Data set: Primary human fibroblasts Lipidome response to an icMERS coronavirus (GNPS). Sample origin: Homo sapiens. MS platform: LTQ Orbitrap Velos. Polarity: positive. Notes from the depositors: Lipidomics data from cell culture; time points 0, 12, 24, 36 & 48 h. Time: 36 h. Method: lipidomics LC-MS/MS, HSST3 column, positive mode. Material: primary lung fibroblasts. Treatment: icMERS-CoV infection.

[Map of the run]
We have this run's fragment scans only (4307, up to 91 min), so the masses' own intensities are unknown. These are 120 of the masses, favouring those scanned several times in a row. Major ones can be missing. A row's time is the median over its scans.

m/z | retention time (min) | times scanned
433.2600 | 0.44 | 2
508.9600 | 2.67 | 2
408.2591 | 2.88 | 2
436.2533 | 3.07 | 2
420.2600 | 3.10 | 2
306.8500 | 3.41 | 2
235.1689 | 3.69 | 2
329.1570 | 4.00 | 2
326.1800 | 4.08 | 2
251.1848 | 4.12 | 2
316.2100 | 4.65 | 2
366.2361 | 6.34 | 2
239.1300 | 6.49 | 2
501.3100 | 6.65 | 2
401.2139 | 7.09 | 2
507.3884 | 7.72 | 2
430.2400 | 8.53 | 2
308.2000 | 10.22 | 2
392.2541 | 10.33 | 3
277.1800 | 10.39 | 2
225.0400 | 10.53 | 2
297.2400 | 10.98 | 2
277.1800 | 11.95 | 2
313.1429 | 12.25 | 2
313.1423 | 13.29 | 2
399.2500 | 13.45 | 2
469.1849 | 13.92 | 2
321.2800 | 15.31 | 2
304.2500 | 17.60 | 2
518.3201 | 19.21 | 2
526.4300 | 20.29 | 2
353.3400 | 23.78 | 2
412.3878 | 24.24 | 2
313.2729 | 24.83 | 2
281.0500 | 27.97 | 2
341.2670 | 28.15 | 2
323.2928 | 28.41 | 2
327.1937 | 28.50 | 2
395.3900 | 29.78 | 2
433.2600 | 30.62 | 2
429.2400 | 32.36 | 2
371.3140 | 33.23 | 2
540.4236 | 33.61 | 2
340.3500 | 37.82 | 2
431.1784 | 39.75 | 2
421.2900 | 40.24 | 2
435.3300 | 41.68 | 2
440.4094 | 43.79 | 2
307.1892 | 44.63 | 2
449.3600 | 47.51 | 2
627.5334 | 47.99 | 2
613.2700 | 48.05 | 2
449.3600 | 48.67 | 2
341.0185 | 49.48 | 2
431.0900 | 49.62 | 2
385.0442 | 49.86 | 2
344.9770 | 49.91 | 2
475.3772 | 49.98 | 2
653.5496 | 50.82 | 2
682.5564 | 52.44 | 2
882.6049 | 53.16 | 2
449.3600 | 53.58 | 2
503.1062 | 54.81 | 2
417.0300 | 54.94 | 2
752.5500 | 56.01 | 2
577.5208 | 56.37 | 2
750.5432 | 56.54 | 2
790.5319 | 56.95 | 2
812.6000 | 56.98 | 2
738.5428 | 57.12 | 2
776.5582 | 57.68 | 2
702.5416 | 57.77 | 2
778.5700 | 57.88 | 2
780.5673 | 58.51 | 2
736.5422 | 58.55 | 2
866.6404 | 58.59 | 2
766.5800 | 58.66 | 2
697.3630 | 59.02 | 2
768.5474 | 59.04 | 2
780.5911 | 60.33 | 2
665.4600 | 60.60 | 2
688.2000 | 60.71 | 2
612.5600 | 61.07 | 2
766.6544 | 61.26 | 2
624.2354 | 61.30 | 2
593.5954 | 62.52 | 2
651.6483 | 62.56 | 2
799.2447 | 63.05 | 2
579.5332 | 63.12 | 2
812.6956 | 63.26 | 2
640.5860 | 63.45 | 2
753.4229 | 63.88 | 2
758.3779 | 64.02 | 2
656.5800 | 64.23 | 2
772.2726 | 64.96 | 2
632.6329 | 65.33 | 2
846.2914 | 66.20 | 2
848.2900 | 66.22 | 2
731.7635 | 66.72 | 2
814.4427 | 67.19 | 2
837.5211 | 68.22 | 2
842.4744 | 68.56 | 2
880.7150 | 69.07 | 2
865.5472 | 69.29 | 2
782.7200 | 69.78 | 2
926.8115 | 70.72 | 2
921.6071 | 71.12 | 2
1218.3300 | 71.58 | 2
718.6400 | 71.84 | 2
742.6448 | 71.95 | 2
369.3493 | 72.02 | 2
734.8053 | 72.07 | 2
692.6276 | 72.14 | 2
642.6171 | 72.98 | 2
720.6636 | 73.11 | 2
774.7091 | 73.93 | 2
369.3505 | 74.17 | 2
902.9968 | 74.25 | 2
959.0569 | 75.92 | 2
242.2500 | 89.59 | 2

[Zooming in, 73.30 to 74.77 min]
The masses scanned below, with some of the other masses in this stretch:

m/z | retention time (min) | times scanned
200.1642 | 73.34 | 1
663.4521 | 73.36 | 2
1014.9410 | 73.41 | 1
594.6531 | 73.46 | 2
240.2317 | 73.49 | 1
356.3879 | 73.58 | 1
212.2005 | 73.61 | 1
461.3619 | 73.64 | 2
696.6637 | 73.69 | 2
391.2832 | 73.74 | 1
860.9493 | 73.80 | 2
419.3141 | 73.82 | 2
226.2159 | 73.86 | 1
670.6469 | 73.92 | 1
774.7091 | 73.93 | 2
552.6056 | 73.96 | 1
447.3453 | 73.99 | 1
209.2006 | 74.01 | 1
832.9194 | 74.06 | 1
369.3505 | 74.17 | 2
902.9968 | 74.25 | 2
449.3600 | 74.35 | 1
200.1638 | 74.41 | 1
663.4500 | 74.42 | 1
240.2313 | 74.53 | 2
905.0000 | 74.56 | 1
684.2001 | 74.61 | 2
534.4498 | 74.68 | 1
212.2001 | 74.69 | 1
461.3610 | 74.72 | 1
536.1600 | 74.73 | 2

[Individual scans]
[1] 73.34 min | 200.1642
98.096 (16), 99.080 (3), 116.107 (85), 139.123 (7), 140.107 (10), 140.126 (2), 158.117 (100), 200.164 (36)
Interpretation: C11H22NO2+; most likely C11H21NO2 as [M+H]+. No structure assigned.
Annotated peaks: 200.164 C11H22NO2+ (precursor) | 158.117 C8H16NO2+ loss of C3H6 | 140.107 C8H14NO+ loss of C3H8O | 116.107 C6H14NO+ loss of C5H8O | 98.096 C6H12N+ loss of C5H10O2

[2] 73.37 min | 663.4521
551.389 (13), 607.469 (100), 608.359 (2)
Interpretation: The ion is C42H64O4P+. This scan alone may not settle the call.

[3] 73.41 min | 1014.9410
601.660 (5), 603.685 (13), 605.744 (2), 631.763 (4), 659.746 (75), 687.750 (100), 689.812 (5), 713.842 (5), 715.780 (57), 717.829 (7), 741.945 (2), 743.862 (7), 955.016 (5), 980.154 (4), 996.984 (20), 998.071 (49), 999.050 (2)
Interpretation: Best ion formula, uncertain: C65H124NO6+.

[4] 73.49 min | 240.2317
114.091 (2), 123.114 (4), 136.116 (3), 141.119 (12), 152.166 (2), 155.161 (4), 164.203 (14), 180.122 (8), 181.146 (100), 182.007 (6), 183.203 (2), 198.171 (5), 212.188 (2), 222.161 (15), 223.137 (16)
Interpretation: Best ion formula, uncertain: C15H30NO+.

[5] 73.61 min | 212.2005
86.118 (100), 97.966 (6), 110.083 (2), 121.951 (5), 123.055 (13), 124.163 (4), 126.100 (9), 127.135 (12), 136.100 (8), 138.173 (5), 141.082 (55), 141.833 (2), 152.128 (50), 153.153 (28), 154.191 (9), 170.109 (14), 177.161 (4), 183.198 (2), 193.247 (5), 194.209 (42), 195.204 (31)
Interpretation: Best ion formula, uncertain: C13H26NO+. This scan alone may not settle the call. Some main peaks are unassigned, so the spectrum may be mixed.

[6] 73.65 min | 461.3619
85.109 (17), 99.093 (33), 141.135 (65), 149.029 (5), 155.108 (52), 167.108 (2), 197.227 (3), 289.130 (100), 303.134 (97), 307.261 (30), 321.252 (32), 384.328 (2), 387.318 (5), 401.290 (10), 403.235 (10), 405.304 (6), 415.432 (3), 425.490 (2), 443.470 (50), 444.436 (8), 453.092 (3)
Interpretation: The ion is C29H49O4+. This scan alone may not settle the call. Some main peaks are unassigned, so the spectrum may be mixed.

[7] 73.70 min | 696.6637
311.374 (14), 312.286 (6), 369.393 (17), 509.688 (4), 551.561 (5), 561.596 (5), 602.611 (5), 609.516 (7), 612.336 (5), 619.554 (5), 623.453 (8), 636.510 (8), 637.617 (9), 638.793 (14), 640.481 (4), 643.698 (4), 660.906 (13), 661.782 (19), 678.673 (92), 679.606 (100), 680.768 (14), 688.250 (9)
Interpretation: Best ion formula, uncertain: C47H86NO2+. This scan alone may not settle the call.

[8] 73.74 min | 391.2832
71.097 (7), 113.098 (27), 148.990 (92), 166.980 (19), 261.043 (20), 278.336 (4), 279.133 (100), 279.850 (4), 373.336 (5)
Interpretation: Best ion formula, uncertain: C24H39O4+. This scan alone may not settle the call. Some main peaks are unassigned, so the spectrum may be mixed.

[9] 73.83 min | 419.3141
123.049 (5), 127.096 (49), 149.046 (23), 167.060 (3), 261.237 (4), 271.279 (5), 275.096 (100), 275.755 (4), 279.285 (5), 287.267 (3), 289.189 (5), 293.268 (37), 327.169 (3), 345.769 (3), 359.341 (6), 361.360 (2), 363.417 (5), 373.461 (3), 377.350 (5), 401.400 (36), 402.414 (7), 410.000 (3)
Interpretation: Best ion formula, uncertain: C26H43O4+. This scan alone may not settle the call. Some main peaks are unassigned, so the spectrum may be mixed.

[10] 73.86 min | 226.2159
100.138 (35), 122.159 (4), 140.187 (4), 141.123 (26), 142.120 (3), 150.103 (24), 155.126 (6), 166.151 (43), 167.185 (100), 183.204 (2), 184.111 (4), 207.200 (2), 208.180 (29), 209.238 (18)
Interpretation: Best ion formula, uncertain: C14H28NO+. This scan alone may not settle the call. Some main peaks are unassigned, so the spectrum may be mixed.

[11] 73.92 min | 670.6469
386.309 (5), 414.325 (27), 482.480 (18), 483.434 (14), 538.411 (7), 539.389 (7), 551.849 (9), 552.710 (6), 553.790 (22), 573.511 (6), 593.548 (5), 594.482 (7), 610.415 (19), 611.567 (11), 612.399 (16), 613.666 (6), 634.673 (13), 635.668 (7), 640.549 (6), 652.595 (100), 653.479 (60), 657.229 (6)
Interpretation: Best ion formula, uncertain: C45H84NO2+. This scan alone may not settle the call. Some main peaks are unassigned, so the spectrum may be mixed.

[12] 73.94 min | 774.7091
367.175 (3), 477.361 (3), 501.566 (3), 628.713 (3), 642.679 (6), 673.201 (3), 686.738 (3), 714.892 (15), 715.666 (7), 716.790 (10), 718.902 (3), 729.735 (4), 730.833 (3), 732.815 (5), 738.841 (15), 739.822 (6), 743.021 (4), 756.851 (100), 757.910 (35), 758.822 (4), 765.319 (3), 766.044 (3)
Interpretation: Best ion formula, uncertain: C53H92NO2+. This scan alone may not settle the call.

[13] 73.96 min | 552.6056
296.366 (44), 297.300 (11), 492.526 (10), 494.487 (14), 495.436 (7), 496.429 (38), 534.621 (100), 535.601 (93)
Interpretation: Likely inorganic or metal-containing ion. This scan alone may not settle the call.

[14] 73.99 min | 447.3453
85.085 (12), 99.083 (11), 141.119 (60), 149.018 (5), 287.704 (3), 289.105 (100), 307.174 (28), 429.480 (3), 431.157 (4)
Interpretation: Best ion formula, uncertain: C28H47O4+. This scan alone may not settle the call. Some main peaks are unassigned, so the spectrum may be mixed.

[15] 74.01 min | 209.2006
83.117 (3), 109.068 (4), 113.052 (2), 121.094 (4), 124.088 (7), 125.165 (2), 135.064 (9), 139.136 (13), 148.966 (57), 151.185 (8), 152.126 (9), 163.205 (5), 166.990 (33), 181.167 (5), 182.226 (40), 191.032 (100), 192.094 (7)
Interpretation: The ion is C13H25N2+. This scan alone may not settle the call. Some main peaks are unassigned, so the spectrum may be mixed.

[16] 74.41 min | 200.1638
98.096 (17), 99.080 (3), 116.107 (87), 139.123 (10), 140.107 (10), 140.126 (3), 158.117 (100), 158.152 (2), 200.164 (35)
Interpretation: C11H22NO2+; most likely C11H21NO2 as [M+H]+. No structure assigned.
Annotated peaks: 200.164 C11H22NO2+ (precursor) | 158.117 C8H16NO2+ loss of C3H6 | 140.107 C8H14NO+ loss of C3H8O | 116.107 C6H14NO+ loss of C5H8O | 98.096 C6H12N+ loss of C5H10O2

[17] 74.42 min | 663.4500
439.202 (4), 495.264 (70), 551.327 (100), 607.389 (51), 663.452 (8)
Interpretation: Likely Tris(2,4-di-tert-butylphenyl)phosphate, CC(C)(C)c1ccc(OP(=O)(Oc2ccc(C(C)(C)C)cc2C(C)(C)C)Oc2ccc(C(C)(C)C)cc2C(C)(C)C)c(C(C)(C)C)c1 or a close isomer (C42H63O4P, [M+H]+). Class: Organic phosphoric acids and derivatives.
Structure candidates for C42H63O4P [M+H]+, most likely first: Tris(2,4-di-tert-butylphenyl)phosphate, CC(C)(C)c1ccc(OP(=O)(Oc2ccc(C(C)(C)C)cc2C(C)(C)C)Oc2ccc(C(C)(C)C)cc2C(C)(C)C)c(C(C)(C)C)c1: 40% | tris(3,5-ditert-butylphenyl) phosphate, CC(C)(C)c1cc(OP(=O)(Oc2cc(C(C)(C)C)cc(C(C)(C)C)c2)Oc2cc(C(C)(C)C)cc(C(C)(C)C)c2)cc(C(C)(C)C)c1: 4% | other: 56%
Annotated peaks: 663.452 C42H64O4P+ (precursor) | 607.389 C38H56O4P+ loss of C4H8 | 551.327 C34H48O4P+ loss of C8H16 | 495.264 C30H40O4P+ loss of C12H24 | 439.202 C26H32O4P+

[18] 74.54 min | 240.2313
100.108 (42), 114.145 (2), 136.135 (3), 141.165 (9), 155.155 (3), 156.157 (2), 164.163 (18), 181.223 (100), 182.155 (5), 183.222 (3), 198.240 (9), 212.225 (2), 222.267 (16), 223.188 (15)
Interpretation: The ion is C15H30NO+. This scan alone may not settle the call. Some main peaks are unassigned, so the spectrum may be mixed.

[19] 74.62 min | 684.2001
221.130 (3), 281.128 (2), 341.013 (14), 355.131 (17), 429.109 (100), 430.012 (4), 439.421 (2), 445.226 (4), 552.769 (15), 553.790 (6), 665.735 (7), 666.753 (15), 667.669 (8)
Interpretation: Likely siloxane background ion. This scan alone may not settle the call.

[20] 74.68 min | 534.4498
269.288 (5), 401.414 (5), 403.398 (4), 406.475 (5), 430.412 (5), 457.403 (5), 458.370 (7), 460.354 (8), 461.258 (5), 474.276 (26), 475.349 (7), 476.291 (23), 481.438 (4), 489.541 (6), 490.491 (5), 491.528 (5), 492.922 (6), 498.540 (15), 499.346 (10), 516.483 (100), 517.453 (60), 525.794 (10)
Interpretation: Best ion formula, uncertain: C33H60NO4+. This scan alone may not settle the call.

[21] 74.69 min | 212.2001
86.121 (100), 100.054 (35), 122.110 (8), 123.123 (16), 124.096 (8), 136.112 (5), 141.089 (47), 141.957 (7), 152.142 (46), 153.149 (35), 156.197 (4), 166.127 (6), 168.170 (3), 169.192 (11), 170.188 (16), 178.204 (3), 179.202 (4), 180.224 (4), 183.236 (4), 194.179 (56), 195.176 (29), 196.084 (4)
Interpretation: Best ion formula, uncertain: C13H26NO+. Some main peaks are unassigned, so the spectrum may be mixed.

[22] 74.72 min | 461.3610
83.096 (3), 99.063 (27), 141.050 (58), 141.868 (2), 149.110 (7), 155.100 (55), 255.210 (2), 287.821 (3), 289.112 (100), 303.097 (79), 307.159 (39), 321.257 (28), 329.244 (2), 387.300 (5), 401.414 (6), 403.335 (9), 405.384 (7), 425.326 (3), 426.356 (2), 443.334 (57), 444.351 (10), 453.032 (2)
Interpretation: The ion is C29H49O4+. This scan alone may not settle the call. Some main peaks are unassigned, so the spectrum may be mixed.

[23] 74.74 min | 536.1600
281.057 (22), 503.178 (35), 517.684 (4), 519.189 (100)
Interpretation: Likely siloxane background ion. This scan alone may not settle the call.

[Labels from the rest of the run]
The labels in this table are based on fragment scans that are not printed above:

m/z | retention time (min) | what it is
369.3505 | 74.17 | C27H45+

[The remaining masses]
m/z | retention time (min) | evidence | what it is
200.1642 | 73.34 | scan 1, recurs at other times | probably C11H21NO2 [M+H]+ (perhaps background, or a peak's tail)
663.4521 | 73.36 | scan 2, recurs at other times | probably C42H64O4P+ (perhaps background, or a peak's tail)
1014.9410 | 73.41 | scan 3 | tentatively C65H124NO6+
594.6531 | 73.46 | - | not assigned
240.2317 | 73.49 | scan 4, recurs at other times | tentatively C15H30NO+ (perhaps background, or a peak's tail)
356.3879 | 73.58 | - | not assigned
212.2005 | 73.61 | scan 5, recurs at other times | tentatively C13H26NO+ (the spectrum may be mixed) (perhaps background, or a peak's tail)
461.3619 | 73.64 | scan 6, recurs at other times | probably C29H49O4+ (the spectrum may be mixed) (perhaps background, or a peak's tail)
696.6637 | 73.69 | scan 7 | tentatively C47H86NO2+
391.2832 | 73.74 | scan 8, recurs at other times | tentatively C24H39O4+ (the spectrum may be mixed) (perhaps background, or a peak's tail)
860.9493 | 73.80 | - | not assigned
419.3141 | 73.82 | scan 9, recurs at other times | tentatively C26H43O4+ (the spectrum may be mixed) (perhaps background, or a peak's tail)
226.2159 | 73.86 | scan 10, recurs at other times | tentatively C14H28NO+ (the spectrum may be mixed) (perhaps background, or a peak's tail)
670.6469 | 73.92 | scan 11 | tentatively C45H84NO2+ (the spectrum may be mixed)
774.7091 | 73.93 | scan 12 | tentatively C53H92NO2+
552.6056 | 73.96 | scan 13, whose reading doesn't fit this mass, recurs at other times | not assigned (perhaps background, or a peak's tail)
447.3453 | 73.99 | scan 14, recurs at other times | tentatively C28H47O4+ (the spectrum may be mixed) (perhaps background, or a peak's tail)
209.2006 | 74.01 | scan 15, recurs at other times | probably C13H25N2+ (the spectrum may be mixed) (perhaps background, or a peak's tail)
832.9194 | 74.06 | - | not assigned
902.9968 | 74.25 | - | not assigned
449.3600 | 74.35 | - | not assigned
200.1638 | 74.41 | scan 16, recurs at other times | probably C11H21NO2 [M+H]+ (perhaps background, or a peak's tail)
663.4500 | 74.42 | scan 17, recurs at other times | likely Tris(2,4-di-tert-butylphenyl)phosphate or an isomer, C42H63O4P [M+H]+, usually a lab contaminant (perhaps background, or a peak's tail)
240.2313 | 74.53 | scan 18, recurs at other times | probably C15H30NO+ (the spectrum may be mixed) (perhaps background, or a peak's tail)
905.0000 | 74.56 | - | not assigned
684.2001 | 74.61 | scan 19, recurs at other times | probably a siloxane background ion (perhaps background, or a peak's tail)
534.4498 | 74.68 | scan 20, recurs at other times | tentatively C33H60NO4+ (perhaps background, or a peak's tail)
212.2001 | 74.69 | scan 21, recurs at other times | tentatively C13H26NO+ (the spectrum may be mixed) (perhaps background, or a peak's tail)
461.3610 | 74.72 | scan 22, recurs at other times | probably C29H49O4+ (the spectrum may be mixed) (perhaps background, or a peak's tail)
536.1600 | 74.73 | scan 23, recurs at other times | probably a siloxane background ion (perhaps background, or a peak's tail)